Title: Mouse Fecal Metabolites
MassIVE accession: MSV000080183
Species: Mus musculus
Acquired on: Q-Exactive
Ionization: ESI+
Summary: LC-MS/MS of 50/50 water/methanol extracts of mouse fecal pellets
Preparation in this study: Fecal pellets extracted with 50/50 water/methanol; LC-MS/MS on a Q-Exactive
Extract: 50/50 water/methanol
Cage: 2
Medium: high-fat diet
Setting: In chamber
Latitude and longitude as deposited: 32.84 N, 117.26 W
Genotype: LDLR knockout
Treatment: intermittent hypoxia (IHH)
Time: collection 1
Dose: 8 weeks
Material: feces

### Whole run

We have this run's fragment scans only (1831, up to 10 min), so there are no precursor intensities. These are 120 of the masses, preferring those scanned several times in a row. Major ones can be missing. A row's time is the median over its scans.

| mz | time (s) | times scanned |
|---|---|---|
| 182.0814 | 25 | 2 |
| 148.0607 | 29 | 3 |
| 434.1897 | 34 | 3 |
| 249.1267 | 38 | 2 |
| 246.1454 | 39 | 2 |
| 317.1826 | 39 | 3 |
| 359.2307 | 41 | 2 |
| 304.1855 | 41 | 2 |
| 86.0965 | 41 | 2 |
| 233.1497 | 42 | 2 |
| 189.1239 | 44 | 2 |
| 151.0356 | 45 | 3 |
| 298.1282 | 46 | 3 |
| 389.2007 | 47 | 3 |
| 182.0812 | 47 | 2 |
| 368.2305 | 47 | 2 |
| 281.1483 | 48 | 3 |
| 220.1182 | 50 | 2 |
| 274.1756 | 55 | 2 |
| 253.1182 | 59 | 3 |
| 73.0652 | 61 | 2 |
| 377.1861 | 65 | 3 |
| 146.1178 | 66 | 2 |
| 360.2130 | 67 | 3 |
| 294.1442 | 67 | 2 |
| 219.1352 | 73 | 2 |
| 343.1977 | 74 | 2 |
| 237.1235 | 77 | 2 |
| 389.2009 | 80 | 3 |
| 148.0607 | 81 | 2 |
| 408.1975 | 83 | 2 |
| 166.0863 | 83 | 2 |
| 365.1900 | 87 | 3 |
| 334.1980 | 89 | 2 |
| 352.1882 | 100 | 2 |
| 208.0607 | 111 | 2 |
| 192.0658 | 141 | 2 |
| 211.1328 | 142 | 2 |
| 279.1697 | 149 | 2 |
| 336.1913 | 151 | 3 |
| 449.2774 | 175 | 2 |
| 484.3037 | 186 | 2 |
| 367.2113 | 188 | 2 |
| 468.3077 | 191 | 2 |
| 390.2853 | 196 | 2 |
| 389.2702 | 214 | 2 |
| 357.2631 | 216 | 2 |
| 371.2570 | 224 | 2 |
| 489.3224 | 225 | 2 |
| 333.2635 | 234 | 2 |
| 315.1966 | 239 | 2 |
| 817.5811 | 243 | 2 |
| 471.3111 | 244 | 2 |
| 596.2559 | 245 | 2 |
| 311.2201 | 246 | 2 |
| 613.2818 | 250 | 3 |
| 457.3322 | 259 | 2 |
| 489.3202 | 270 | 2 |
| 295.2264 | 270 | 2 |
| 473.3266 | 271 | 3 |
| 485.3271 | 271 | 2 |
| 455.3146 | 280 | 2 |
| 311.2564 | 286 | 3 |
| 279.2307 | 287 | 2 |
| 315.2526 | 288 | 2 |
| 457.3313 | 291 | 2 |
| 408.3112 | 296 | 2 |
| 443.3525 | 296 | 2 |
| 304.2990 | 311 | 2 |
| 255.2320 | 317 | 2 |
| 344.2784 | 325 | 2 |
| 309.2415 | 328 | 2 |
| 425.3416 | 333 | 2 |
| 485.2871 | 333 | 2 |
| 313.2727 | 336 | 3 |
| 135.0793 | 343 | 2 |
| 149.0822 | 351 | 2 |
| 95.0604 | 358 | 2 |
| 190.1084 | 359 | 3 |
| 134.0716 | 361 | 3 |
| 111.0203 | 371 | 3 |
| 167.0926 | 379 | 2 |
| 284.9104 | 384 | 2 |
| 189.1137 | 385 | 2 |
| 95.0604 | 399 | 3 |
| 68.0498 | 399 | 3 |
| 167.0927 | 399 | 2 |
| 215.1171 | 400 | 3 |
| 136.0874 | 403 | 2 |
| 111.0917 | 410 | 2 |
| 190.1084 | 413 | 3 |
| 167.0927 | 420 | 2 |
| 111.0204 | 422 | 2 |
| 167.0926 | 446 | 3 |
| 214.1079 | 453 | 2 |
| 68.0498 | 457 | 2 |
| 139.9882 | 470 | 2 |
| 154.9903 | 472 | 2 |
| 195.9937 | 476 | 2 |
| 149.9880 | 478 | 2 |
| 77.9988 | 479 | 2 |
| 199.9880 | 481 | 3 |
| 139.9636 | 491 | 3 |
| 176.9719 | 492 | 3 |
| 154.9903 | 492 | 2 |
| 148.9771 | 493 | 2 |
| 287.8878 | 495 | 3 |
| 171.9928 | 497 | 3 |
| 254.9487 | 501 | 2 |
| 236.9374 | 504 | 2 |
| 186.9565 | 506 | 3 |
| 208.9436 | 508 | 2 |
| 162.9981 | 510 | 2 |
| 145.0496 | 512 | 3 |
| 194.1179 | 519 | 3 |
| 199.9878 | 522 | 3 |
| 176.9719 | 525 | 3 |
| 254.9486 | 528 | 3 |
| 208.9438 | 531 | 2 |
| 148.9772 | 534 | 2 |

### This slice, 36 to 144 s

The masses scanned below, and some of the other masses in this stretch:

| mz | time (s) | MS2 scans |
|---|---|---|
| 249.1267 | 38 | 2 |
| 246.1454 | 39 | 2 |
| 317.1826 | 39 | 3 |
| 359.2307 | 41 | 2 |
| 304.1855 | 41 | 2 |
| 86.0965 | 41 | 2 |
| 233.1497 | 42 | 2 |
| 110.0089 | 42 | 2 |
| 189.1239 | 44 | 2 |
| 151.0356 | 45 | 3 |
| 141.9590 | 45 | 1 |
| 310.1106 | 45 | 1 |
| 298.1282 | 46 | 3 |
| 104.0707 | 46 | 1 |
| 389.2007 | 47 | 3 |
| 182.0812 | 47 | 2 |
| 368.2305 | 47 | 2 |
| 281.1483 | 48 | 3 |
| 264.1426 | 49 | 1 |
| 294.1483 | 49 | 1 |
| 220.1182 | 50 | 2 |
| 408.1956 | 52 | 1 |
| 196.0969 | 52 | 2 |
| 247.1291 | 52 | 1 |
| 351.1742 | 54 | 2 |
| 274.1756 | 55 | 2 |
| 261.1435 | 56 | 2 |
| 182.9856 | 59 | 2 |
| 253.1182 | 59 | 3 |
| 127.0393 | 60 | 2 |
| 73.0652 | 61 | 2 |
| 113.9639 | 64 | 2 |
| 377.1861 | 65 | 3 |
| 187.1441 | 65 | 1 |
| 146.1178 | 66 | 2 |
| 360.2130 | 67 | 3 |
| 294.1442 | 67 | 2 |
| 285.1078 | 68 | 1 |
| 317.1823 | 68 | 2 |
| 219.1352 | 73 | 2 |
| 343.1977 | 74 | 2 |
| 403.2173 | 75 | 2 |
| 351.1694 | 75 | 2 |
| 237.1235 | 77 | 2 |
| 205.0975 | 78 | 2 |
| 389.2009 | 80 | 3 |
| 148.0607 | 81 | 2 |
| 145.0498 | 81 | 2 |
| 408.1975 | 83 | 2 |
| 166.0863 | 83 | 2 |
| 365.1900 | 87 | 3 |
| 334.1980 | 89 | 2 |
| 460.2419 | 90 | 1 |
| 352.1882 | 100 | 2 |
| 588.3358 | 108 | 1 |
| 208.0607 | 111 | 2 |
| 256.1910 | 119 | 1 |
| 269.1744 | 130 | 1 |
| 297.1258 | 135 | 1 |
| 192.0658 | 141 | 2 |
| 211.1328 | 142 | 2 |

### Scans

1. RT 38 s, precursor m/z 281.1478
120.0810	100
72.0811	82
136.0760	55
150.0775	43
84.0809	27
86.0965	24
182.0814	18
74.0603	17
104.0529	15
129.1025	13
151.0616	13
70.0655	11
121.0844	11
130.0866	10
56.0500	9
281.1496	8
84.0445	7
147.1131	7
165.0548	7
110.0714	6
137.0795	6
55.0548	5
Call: [M+H]+ of C14H20N2O4; a weak lead is Val-Tyr, CC(C)C(N)C(=O)NC(Cc1ccc(O)cc1)C(=O)O or something close to it. (p = 0.68). Class: Carboxylic acids and derivatives.
Assigned peaks: m/z 55.0548 C4H7+; m/z 56.0500 C3H6N+; m/z 70.0655 C4H8N+; m/z 72.0811 C4H10N+; m/z 74.0603 C3H8NO+; m/z 84.0445 C4H6NO+ (loss of C10H15NO3); m/z 84.0809 C5H10N+ (loss of C9H11NO4); m/z 86.0965 C5H12N+ (loss of C9H9NO4); m/z 120.0810 C8H10N+ (loss of C6H11NO4); m/z 129.1025 C6H13N2O+ (loss of C8H8O3); m/z 130.0866 C6H12NO2+ (loss of C8H9NO2); m/z 136.0760 C8H10NO+ (loss of C6H11NO3); m/z 147.1131 C6H15N2O2+ (loss of C8H6O2); m/z 150.0775 C5H12NO4+ (loss of C9H9N); m/z 165.0548 C9H9O3+ (loss of C5H12N2O); m/z 182.0814 C9H12NO3+ (loss of C5H9NO); m/z 281.1496 precursor

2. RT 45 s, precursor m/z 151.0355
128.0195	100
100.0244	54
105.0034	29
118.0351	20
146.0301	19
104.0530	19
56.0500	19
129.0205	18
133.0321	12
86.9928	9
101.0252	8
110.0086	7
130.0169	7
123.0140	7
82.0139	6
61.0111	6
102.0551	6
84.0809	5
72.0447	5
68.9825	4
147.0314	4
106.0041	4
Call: Probably not a sample metabolite as such: magnesium adduct ion, MgC5H7N2O2+. (p = 0.79)

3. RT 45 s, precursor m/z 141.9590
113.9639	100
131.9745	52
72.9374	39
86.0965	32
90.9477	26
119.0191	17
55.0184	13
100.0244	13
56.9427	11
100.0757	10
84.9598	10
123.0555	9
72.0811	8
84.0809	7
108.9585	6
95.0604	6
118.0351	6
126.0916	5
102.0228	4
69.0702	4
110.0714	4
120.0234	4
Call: Probably not a sample metabolite as such: iron adduct ion, FeC3H4NO2+. (p = 0.97)

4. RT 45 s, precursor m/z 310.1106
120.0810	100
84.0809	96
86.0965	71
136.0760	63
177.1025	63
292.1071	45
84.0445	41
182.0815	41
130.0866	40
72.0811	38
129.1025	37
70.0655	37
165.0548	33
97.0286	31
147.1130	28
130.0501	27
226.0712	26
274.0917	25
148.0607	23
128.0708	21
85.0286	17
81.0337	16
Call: Tentative composition C11H20NO9+. (p = 0.50).
Structure candidates for C11H19NO9 [M+H]+, most likely first: O=C(O)CCC(NCC(=O)C(O)C(O)C(O)CO)C(=O)O 10%; something else 90%
Assigned peaks: m/z 70.0655 C4H8N+; m/z 72.0811 C4H10N+; m/z 81.0337 C5H5O+; m/z 84.0445 C4H6NO+; m/z 84.0809 C5H10N+; m/z 85.0286 C4H5O2+; m/z 86.0965 C5H12N+; m/z 97.0286 C5H5O2+; m/z 120.0810 C8H10N+; m/z 128.0708 C6H10NO2+ (loss of C5H10O7); m/z 130.0501 C5H8NO3+ (loss of C6H12O6); m/z 130.0866 C6H12NO2+ (loss of C5H8O7); m/z 136.0760 C8H10NO+; m/z 148.0607 C5H10NO4+ (loss of C6H10O5); m/z 165.0548 C9H9O3+; m/z 182.0815 C9H12NO3+; m/z 226.0712 C10H12NO5+; m/z 274.0917 C11H16NO7+ (loss of 2 H2O)

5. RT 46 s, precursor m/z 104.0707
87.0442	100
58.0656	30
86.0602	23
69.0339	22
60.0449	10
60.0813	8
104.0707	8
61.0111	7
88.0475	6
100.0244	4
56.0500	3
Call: [M+H]+ of C4H9NO2. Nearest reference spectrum gamma-Aminobutyric acid, NCCCC(=O)O; the fit is partial, so an isomer is as likely. Could also be 3-aminoisobutanoic acid (CC(CN)C(=O)O).
Assigned peaks: m/z 60.0813 C3H10N+ (loss of CO2); m/z 69.0339 C4H5O+ (loss of H2O + NH3); m/z 86.0602 C4H8NO+ (loss of H2O); m/z 87.0442 C4H7O2+ (loss of NH3); m/z 104.0707 precursor

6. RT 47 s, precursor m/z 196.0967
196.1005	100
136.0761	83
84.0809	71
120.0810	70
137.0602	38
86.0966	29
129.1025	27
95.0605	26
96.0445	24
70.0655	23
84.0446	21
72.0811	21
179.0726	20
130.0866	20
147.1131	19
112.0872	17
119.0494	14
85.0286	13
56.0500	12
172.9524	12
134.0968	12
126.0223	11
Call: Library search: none. Tentative formulas, best first: C10H14NO3+, score 0.85. Top candidate: [M+H]+ of C10H13NO3. If C10H14NO3+: peaks explained: 137.0602 C8H9O2+, 136.0761 C8H10NO+, 134.0968 C9H12N+, 130.0866 C6H12NO2+, 120.0810 C8H10N+, 119.0494 C8H7O+, 96.0445 C5H6NO+, 85.0286 C4H5O2+, 84.0809 C5H10N+, 84.0446 C4H6NO+, 72.0811 C4H10N+, 70.0655 C4H8N+, 56.0500 C3H6N+. Neutral losses: C2H4O2 to 136.0761.

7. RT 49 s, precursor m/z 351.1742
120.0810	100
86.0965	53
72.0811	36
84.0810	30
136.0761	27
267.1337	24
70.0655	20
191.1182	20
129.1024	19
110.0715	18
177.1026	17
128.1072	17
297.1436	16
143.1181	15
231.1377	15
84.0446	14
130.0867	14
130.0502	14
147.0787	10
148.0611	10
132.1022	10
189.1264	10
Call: C14H27N2O8+; most likely C14H26N2O8 as [M+H]+. No structure assigned. This scan alone may not settle the call. (p = 0.76).
Assigned peaks: m/z 70.0655 C4H8N+; m/z 72.0811 C4H10N+; m/z 84.0446 C4H6NO+; m/z 84.0810 C5H10N+; m/z 86.0965 C5H12N+; m/z 120.0810 C8H10N+; m/z 128.1072 C7H14NO+; m/z 129.1024 C6H13N2O+; m/z 130.0502 C5H8NO3+; m/z 130.0867 C6H12NO2+; m/z 132.1022 C6H14NO2+; m/z 136.0761 C8H10NO+; m/z 143.1181 C7H15N2O+; m/z 148.0611 C5H10NO4+; m/z 177.1026 C10H13N2O+; m/z 189.1264 C13H17O+; m/z 191.1182 C11H15N2O+; m/z 267.1337 C13H19N2O4+; m/z 297.1436 C14H21N2O5+ (loss of 3 H2O)

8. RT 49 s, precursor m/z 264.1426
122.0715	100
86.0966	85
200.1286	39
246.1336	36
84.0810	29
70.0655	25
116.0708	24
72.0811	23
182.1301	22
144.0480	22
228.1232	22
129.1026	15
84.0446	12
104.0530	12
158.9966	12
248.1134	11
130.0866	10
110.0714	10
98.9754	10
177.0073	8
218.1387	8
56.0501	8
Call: C11H22NO6+; most likely C11H21NO6 as [M+H]+. No structure assigned. This scan alone may not settle the call. (p = 0.76).
Structure candidates for C11H21NO6 [M+H]+, most likely first: CC(C)CC(NCC(=O)C(O)C(O)CO)C(=O)O 10%; something else 90%
Assigned peaks: m/z 56.0501 C3H6N+; m/z 70.0655 C4H8N+ (loss of C7H14O6); m/z 72.0811 C4H10N+ (loss of C7H12O6); m/z 84.0446 C4H6NO+ (loss of C7H16O5); m/z 84.0810 C5H10N+ (loss of C6H12O6); m/z 86.0966 C5H12N+ (loss of C6H10O6); m/z 116.0708 C5H10NO2+ (loss of C6H12O4); m/z 130.0866 C6H12NO2+ (loss of C5H10O4); m/z 200.1286 C10H18NO3+ (loss of CH2O2 + H2O); m/z 218.1387 C10H20NO4+ (loss of CH2O2); m/z 228.1232 C11H18NO4+ (loss of 2 H2O); m/z 246.1336 C11H20NO5+ (loss of H2O); m/z 248.1134 C10H18NO6+ (loss of CH4)

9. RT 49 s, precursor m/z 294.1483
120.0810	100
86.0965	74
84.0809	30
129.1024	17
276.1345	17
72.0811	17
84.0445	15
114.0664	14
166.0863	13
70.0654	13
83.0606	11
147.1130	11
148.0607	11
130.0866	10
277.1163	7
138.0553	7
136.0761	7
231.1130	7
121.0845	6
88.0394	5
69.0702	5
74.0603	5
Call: Formula C19H19NO2 ([M+H]+), rings plus double bonds: 11. No structure assigned.
Assigned peaks: m/z 69.0702 C5H9+; m/z 70.0654 C4H8N+; m/z 72.0811 C4H10N+; m/z 74.0603 C3H8NO+; m/z 84.0445 C4H6NO+; m/z 84.0809 C5H10N+; m/z 86.0965 C5H12N+; m/z 88.0394 C3H6NO2+; m/z 120.0810 C8H10N+ (loss of C11H10O2); m/z 130.0866 C6H12NO2+ (loss of C13H8); m/z 136.0761 C8H10NO+ (loss of C11H10O); m/z 138.0553 C7H8NO2+ (loss of C12H12); m/z 166.0863 C9H12NO2+ (loss of C10H8)

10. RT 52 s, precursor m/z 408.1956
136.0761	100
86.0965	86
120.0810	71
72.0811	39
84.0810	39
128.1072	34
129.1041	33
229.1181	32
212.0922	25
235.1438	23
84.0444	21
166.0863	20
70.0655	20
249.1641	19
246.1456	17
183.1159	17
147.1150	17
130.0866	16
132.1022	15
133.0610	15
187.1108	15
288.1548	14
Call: Tentative composition C16H30N3O9+. This scan alone may not settle the call. (p = 0.73).
Assigned peaks: m/z 70.0655 C4H8N+; m/z 72.0811 C4H10N+; m/z 84.0444 C4H6NO+; m/z 84.0810 C5H10N+; m/z 86.0965 C5H12N+; m/z 120.0810 C8H10N+; m/z 128.1072 C7H14NO+; m/z 130.0866 C6H12NO2+; m/z 132.1022 C6H14NO2+; m/z 133.0610 C4H9N2O3+; m/z 136.0761 C8H10NO+; m/z 166.0863 C9H12NO2+; m/z 183.1159 C14H15+; m/z 212.0922 C10H14NO4+ (loss of C6H16N2O5); m/z 229.1181 C10H17N2O4+ (loss of C6H13NO5); m/z 235.1438 C13H19N2O2+; m/z 246.1456 C10H20N3O4+ (loss of C6H10O5); m/z 288.1548 C12H22N3O5+ (loss of C4H8O4)

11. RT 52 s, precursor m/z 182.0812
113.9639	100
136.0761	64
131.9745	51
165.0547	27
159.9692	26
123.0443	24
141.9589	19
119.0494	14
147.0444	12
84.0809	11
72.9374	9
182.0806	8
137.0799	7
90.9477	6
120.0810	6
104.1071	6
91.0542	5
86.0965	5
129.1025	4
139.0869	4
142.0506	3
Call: The ion is C9H12NO3+. Much of the strong signal is not assigned to this ion.

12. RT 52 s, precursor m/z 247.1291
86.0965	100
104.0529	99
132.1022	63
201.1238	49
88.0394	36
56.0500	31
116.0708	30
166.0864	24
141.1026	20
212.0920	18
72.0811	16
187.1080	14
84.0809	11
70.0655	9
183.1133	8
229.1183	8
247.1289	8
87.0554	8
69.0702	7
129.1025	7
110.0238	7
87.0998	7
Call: [M+H]+ of C10H18N2O5; a weak lead is Asp-Ile, CCC(C)C(NC(=O)C(N)CC(=O)O)C(=O)O or something close to it. (p = 0.63).
Assigned peaks: m/z 56.0500 C3H6N+ (loss of C7H13NO5); m/z 69.0702 C5H9+ (loss of C5H10N2O5); m/z 70.0655 C4H8N+ (loss of C6H11NO5); m/z 72.0811 C4H10N+ (loss of C6H9NO5); m/z 84.0809 C5H10N+ (loss of C5H9NO5); m/z 86.0965 C5H12N+ (loss of C5H7NO5); m/z 87.0554 C3H7N2O+ (loss of C7H12O4); m/z 88.0394 C3H6NO2+ (loss of C7H13NO3); m/z 110.0238 C5H4NO2+; m/z 116.0708 C5H10NO2+ (loss of C5H9NO3); m/z 129.1025 C6H13N2O+ (loss of C4H6O4); m/z 132.1022 C6H14NO2+ (loss of C4H5NO3); m/z 141.1026 C7H13N2O+ (loss of C3H6O4); m/z 166.0864 C9H12NO2+; m/z 183.1133 C9H15N2O2+ (loss of CH2O2 + H2O); m/z 187.1080 C8H15N2O3+ (loss of C2H4O2); m/z 201.1238 C9H17N2O3+ (loss of CH2O2); m/z 212.0920 C10H14NO4+ (loss of H2O + NH3); m/z 229.1183 C10H17N2O4+ (loss of H2O); m/z 247.1289 precursor

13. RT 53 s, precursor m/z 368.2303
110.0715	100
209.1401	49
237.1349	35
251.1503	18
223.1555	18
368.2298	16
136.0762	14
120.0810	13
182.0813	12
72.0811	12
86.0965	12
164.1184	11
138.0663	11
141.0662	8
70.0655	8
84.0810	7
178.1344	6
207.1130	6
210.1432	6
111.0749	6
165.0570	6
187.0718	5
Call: C17H30N5O4+; most likely C17H29N5O4 as [M+H]+. No structure assigned. (p = 0.99).
Structure candidates for C17H29N5O4 [M+H]+, most likely first: CCC(C)C(NC(=O)C(NC(=O)C(N)Cc1cnc[nH]1)C(C)C)C(=O)O 17%; CC(C)CC(NC(=O)C(NC(=O)C(N)Cc1cnc[nH]1)C(C)C)C(=O)O 6%; something else 77%
Assigned peaks: m/z 70.0655 C4H8N+; m/z 72.0811 C4H10N+; m/z 84.0810 C5H10N+; m/z 86.0965 C5H12N+; m/z 110.0715 C5H8N3+; m/z 120.0810 C8H10N+; m/z 136.0762 C8H10NO+; m/z 138.0663 C6H8N3O+; m/z 141.0662 C6H9N2O2+; m/z 164.1184 C9H14N3+; m/z 178.1344 C10H16N3+ (loss of C7H14N2O4); m/z 182.0813 C9H12NO3+ (loss of C8H18N4O); m/z 187.0718 C7H11N2O4+ (loss of C10H19N3); m/z 207.1130 C11H15N2O2+ (loss of C6H15N3O2); m/z 209.1401 C10H17N4O+ (loss of C7H13NO3); m/z 223.1555 C11H19N4O+ (loss of C6H11NO3); m/z 237.1349 C11H17N4O2+ (loss of C6H13NO2); m/z 251.1503 C12H19N4O2+ (loss of C5H11NO2); m/z 368.2298 precursor

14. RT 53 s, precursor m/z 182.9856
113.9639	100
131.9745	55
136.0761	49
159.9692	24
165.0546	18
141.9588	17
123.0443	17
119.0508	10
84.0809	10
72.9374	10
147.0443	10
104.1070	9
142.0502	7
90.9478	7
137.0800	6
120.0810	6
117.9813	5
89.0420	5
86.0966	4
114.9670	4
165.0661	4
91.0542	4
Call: Probably not a sample metabolite as such: iron adduct ion, FeC5H7N2O2+. (p = 0.77)

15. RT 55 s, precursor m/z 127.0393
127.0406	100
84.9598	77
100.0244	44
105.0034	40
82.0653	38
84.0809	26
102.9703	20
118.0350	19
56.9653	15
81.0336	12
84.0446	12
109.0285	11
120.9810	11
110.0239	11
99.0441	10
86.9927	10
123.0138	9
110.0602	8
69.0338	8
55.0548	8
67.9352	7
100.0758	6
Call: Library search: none. Formula: undetermined. Neutral losses: H2O to 109.0285, CO to 99.0441, CH2O2 to 81.0336. Low-mass fragments fit 55.0548 C4H7+.

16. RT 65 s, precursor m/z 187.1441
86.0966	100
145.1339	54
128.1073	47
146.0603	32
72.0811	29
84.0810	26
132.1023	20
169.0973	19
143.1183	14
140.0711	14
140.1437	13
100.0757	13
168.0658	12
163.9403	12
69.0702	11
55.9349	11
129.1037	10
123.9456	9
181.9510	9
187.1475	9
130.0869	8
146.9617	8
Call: Formula C9H18N2O2, ion [M+H]+. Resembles N-(5-acetamidopentyl)acetamide (CC(=O)NCCCCCNC(C)=O) but not peak for peak; possibly an isomer.
Assigned peaks: m/z 69.0702 C5H9+ (loss of C4H10N2O2); m/z 72.0811 C4H10N+ (loss of C5H9NO2); m/z 84.0810 C5H10N+ (loss of C4H9NO2); m/z 86.0966 C5H12N+ (loss of C4H7NO2); m/z 100.0757 C5H10NO+ (loss of C4H9NO); m/z 128.1073 C7H14NO+ (loss of C2H5NO); m/z 130.0869 C6H12NO2+ (loss of C3H7N); m/z 145.1339 C7H17N2O+ (loss of C2H2O)

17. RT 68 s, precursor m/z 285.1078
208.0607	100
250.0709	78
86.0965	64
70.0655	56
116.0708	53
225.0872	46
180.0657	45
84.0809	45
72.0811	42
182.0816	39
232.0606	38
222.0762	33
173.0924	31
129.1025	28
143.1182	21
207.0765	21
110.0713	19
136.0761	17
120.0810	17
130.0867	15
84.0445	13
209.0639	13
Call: The ion is C12H17N2O6+. (p = 0.99).
Assigned peaks: m/z 70.0655 C4H8N+; m/z 72.0811 C4H10N+; m/z 84.0445 C4H6NO+; m/z 84.0809 C5H10N+; m/z 86.0965 C5H12N+ (loss of C7H5NO6); m/z 116.0708 C5H10NO2+ (loss of C7H7NO4); m/z 120.0810 C8H10N+ (loss of C4H7NO6); m/z 129.1025 C6H13N2O+ (loss of C6H4O5); m/z 130.0867 C6H12NO2+ (loss of C6H5NO4); m/z 136.0761 C8H10NO+ (loss of C4H7NO5); m/z 173.0924 C7H13N2O3+ (loss of C5H4O3); m/z 180.0657 C9H10NO3+ (loss of C3H7NO3); m/z 182.0816 C9H12NO3+ (loss of C3H5NO3); m/z 207.0765 C10H11N2O3+ (loss of C2H6O3); m/z 208.0607 C10H10NO4+ (loss of C2H7NO2); m/z 222.0762 C11H12NO4+ (loss of CH5NO2); m/z 225.0872 C10H13N2O4+ (loss of C2H4O2); m/z 232.0606 C12H10NO4+ (loss of 2 H2O + NH3); m/z 250.0709 C12H12NO5+ (loss of H2O + NH3)

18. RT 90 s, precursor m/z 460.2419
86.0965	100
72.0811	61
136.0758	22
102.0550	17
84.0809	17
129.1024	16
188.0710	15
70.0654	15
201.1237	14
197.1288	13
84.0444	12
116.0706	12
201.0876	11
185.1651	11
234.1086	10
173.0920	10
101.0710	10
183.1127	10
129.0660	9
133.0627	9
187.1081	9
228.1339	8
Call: The ion is C19H34N5O8+. (p = 0.93).
Assigned peaks: m/z 70.0654 C4H8N+; m/z 72.0811 C4H10N+; m/z 84.0444 C4H6NO+; m/z 84.0809 C5H10N+; m/z 86.0965 C5H12N+; m/z 101.0710 C4H9N2O+; m/z 102.0550 C4H8NO2+; m/z 116.0706 C5H10NO2+; m/z 129.0660 C5H9N2O2+; m/z 129.1024 C6H13N2O+; m/z 136.0758 C8H10NO+; m/z 173.0920 C7H13N2O3+; m/z 183.1127 C9H15N2O2+; m/z 185.1651 C10H21N2O+; m/z 187.1081 C8H15N2O3+; m/z 188.0710 C11H10NO2+; m/z 197.1288 C10H17N2O2+; m/z 201.0876 C8H13N2O4+; m/z 201.1237 C9H17N2O3+; m/z 228.1339 C10H18N3O3+; m/z 234.1086 C8H16N3O5+

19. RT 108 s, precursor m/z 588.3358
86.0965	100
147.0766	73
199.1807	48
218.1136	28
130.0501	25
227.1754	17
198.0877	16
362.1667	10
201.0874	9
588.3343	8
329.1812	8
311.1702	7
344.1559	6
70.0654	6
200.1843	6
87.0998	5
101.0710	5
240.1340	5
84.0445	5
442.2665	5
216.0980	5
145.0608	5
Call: C25H46N7O9+; most likely C25H45N7O9 as [M+H]+. No structure assigned. (p = 0.92). Class: Polypeptides.
Assigned peaks: m/z 70.0654 C4H8N+; m/z 84.0445 C4H6NO+; m/z 86.0965 C5H12N+; m/z 101.0710 C4H9N2O+; m/z 130.0501 C5H8NO3+; m/z 145.0608 C5H9N2O3+; m/z 147.0766 C5H11N2O3+; m/z 198.0877 C8H12N3O3+; m/z 199.1807 C11H23N2O+; m/z 227.1754 C12H23N2O2+; m/z 240.1340 C11H18N3O3+; m/z 344.1559 C13H22N5O6+; m/z 362.1667 C13H24N5O7+; m/z 442.2665 C20H36N5O6+ (loss of C5H10N2O3); m/z 588.3343 precursor

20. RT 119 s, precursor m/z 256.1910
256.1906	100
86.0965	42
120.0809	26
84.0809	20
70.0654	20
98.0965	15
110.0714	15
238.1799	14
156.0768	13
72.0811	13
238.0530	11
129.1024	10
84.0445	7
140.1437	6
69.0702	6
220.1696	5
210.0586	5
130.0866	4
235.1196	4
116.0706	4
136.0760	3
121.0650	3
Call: The ion is C14H26NO3+. (p = 0.96).
Assigned peaks: m/z 69.0702 C5H9+ (loss of C9H17NO3); m/z 70.0654 C4H8N+ (loss of C10H18O3); m/z 72.0811 C4H10N+ (loss of C10H16O3); m/z 84.0445 C4H6NO+ (loss of C10H20O2); m/z 84.0809 C5H10N+ (loss of C9H16O3); m/z 86.0965 C5H12N+ (loss of C9H14O3); m/z 98.0965 C6H12N+ (loss of C8H14O3); m/z 116.0706 C5H10NO2+ (loss of C9H16O); m/z 120.0809 C8H10N+; m/z 121.0650 C8H9O+; m/z 130.0866 C6H12NO2+ (loss of C8H14O); m/z 136.0760 C8H10NO+; m/z 140.1437 C9H18N+ (loss of C5H8O3); m/z 220.1696 C14H22NO+ (loss of 2 H2O); m/z 238.1799 C14H24NO2+ (loss of H2O); m/z 256.1906 precursor

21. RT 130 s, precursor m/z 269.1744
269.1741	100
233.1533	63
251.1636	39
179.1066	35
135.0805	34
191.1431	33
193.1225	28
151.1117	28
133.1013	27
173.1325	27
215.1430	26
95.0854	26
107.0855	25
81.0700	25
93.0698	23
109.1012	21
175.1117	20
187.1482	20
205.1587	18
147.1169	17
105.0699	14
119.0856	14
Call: Level 3: related to the [M+H-H2O]+ ion of Dihydroartemisinin, CC1CCC2C(C)C(O)OC3OC4(C)CCC1C32OO4, with +H2 (+2.0157 Da). That gives C15H25O4+. The link is tentative.
Assigned peaks: m/z 81.0700 C6H9+ (loss of C9H16O4); m/z 93.0698 C7H9+ (loss of C8H16O4); m/z 95.0854 C7H11+ (loss of C8H14O4); m/z 105.0699 C8H9+ (loss of C7H16O4); m/z 107.0855 C8H11+ (loss of C7H14O4); m/z 109.1012 C8H13+ (loss of C7H12O4); m/z 119.0856 C9H11+ (loss of C6H14O4); m/z 133.1013 C10H13+ (loss of C5H12O4); m/z 135.0805 C9H11O+ (loss of C6H14O3); m/z 147.1169 C11H15+ (loss of C4H10O4); m/z 151.1117 C10H15O+ (loss of C5H10O3); m/z 173.1325 C13H17+; m/z 175.1117 C12H15O+; m/z 187.1482 C14H19+; m/z 191.1431 C13H19O+ (loss of C2H6O3); m/z 193.1225 C12H17O2+ (loss of C3H8O2); m/z 205.1587 C14H21O+ (loss of CH2O2 + H2O); m/z 215.1430 C15H19O+ (loss of 3 H2O); m/z 233.1533 C15H21O2+ (loss of 2 H2O); m/z 251.1636 C15H23O3+ (loss of H2O); m/z 269.1741 precursor

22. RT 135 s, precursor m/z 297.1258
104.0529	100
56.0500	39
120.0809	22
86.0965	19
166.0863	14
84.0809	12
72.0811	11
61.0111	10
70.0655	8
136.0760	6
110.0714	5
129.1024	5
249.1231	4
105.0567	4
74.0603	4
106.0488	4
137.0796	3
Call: H-Met-Phe-OH, C14H20N2O3S, [M+H]+, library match (level 2). SMILES CSCCC(N)C(=O)NC(Cc1ccccc1)C(=O)O Stereochemistry is not determined. Belongs to Carboxylic acids and derivatives.
Assigned peaks: m/z 56.0500 C3H6N+; m/z 61.0111 C2H5S+; m/z 70.0655 C4H8N+; m/z 72.0811 C4H10N+; m/z 74.0603 C3H8NO+; m/z 84.0809 C5H10N+; m/z 86.0965 C5H12N+; m/z 104.0529 C4H10NS+ from *C(N)CCSC; m/z 120.0809 C8H10N+ phenylalanine immonium; m/z 166.0863 C9H12NO2+ from *NC(Cc1ccccc1)C(=O)O; m/z 249.1231 C13H17N2O3+ (loss of CH4S)

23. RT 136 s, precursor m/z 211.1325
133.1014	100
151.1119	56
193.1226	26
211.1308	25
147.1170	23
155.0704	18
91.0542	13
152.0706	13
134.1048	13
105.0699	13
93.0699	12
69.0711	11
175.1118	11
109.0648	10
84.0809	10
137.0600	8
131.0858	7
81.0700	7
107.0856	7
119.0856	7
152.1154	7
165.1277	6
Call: Level 2: Jasmonic acid | C12H18O3 | [M+H]+ | CCC=CCC1C(=O)CCC1CC(=O)O.
Assigned peaks: m/z 69.0711 C5H9+ from *CC=CCC; m/z 81.0700 C6H9+ (loss of C6H10O3); m/z 91.0542 C7H7+ (loss of C5H12O3); m/z 93.0699 C7H9+ (loss of C5H10O3); m/z 105.0699 C8H9+ (loss of C4H10O3); m/z 107.0856 C8H11+ (loss of C4H8O3); m/z 109.0648 C7H9O+ (loss of C5H10O2); m/z 119.0856 C9H11+ (loss of C3H8O3); m/z 131.0858 C10H11+; m/z 133.1014 C10H13+ (loss of C2H6O3); m/z 137.0600 C8H9O2+ (loss of C4H10O); m/z 147.1170 C11H15+ (loss of CH2O2 + H2O); m/z 151.1119 C10H15O+ from *C1CCC(=O)C1CC=CCC; m/z 155.0704 C8H11O3+ from *CC1C(=O)CCC1CC(=O)O; m/z 165.1277 C11H17O+ (loss of CH2O2); m/z 175.1118 C12H15O+ (loss of 2 H2O); m/z 193.1226 C12H17O2+ (loss of H2O); m/z 211.1308 precursor

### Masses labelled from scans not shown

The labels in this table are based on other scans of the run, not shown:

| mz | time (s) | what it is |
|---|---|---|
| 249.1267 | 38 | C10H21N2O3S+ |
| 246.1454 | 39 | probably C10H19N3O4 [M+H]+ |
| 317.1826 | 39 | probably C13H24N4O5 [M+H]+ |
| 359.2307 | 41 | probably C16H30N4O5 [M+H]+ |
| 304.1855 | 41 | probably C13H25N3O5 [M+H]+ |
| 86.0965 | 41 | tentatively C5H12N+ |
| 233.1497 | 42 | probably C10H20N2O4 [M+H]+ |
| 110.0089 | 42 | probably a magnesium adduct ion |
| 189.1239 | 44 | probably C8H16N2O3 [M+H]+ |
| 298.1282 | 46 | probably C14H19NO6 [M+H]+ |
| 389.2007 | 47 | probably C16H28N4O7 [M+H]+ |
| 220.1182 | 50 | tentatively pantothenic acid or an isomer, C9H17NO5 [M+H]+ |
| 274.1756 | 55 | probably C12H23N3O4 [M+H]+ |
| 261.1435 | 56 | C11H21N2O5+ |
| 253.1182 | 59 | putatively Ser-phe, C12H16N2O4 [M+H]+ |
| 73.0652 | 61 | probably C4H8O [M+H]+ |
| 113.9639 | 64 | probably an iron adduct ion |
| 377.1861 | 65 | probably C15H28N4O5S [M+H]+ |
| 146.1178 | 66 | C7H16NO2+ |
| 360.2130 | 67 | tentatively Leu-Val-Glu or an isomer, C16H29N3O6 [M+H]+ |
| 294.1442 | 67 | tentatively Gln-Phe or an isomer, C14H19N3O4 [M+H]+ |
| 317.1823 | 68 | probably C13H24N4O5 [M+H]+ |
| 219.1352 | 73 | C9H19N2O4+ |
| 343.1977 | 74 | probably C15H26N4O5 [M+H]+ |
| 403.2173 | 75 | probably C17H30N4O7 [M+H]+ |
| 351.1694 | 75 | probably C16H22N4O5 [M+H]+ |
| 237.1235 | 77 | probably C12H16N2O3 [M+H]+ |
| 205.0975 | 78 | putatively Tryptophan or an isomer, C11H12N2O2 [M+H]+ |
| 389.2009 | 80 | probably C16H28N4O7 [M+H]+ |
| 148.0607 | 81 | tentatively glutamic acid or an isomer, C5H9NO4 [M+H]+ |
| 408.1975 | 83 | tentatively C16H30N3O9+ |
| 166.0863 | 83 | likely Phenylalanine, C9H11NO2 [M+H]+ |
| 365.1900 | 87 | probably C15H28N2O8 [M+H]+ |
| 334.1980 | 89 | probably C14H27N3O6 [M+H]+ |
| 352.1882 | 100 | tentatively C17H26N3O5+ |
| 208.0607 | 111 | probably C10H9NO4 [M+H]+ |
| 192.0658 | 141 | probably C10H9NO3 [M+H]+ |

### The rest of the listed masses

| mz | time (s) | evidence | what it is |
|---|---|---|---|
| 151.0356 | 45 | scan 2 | probably a magnesium adduct ion |
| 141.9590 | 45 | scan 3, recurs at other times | probably an iron adduct ion (perhaps background, or a peak's tail) |
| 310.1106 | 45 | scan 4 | tentatively C11H20NO9+ |
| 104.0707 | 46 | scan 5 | tentatively gamma-Aminobutyric acid or an isomer, C4H9NO2 [M+H]+ |
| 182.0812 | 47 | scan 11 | probably C9H12NO3+ (the spectrum may be mixed) |
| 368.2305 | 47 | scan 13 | probably C17H29N5O4 [M+H]+ |
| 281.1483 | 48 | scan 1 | tentatively Val-Tyr or an isomer, C14H20N2O4 [M+H]+ |
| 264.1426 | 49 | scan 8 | probably C11H21NO6 [M+H]+ |
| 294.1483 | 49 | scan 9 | probably C19H19NO2 [M+H]+ |
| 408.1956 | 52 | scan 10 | tentatively C16H30N3O9+ |
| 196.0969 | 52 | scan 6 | unlabelled |
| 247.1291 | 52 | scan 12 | tentatively Asp-Ile or an isomer, C10H18N2O5 [M+H]+ |
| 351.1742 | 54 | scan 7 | probably C14H26N2O8 [M+H]+ |
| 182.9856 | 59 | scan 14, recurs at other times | probably an iron adduct ion (perhaps background, or a peak's tail) |
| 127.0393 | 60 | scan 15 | unlabelled |
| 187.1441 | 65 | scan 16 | tentatively N-(5-acetamidopentyl)acetamide or an isomer, C9H18N2O2 [M+H]+ |
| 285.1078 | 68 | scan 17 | C12H17N2O6+ |
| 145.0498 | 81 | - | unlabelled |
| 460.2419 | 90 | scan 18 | C19H34N5O8+ |
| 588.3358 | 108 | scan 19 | probably C25H45N7O9 [M+H]+ |
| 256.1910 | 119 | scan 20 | C14H26NO3+ |
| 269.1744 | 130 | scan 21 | C15H25O4+ |
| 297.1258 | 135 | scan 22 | putatively H-Met-Phe-OH, C14H20N2O3S [M+H]+ |
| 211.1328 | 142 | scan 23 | putatively Jasmonic acid, C12H18O3 [M+H]+ |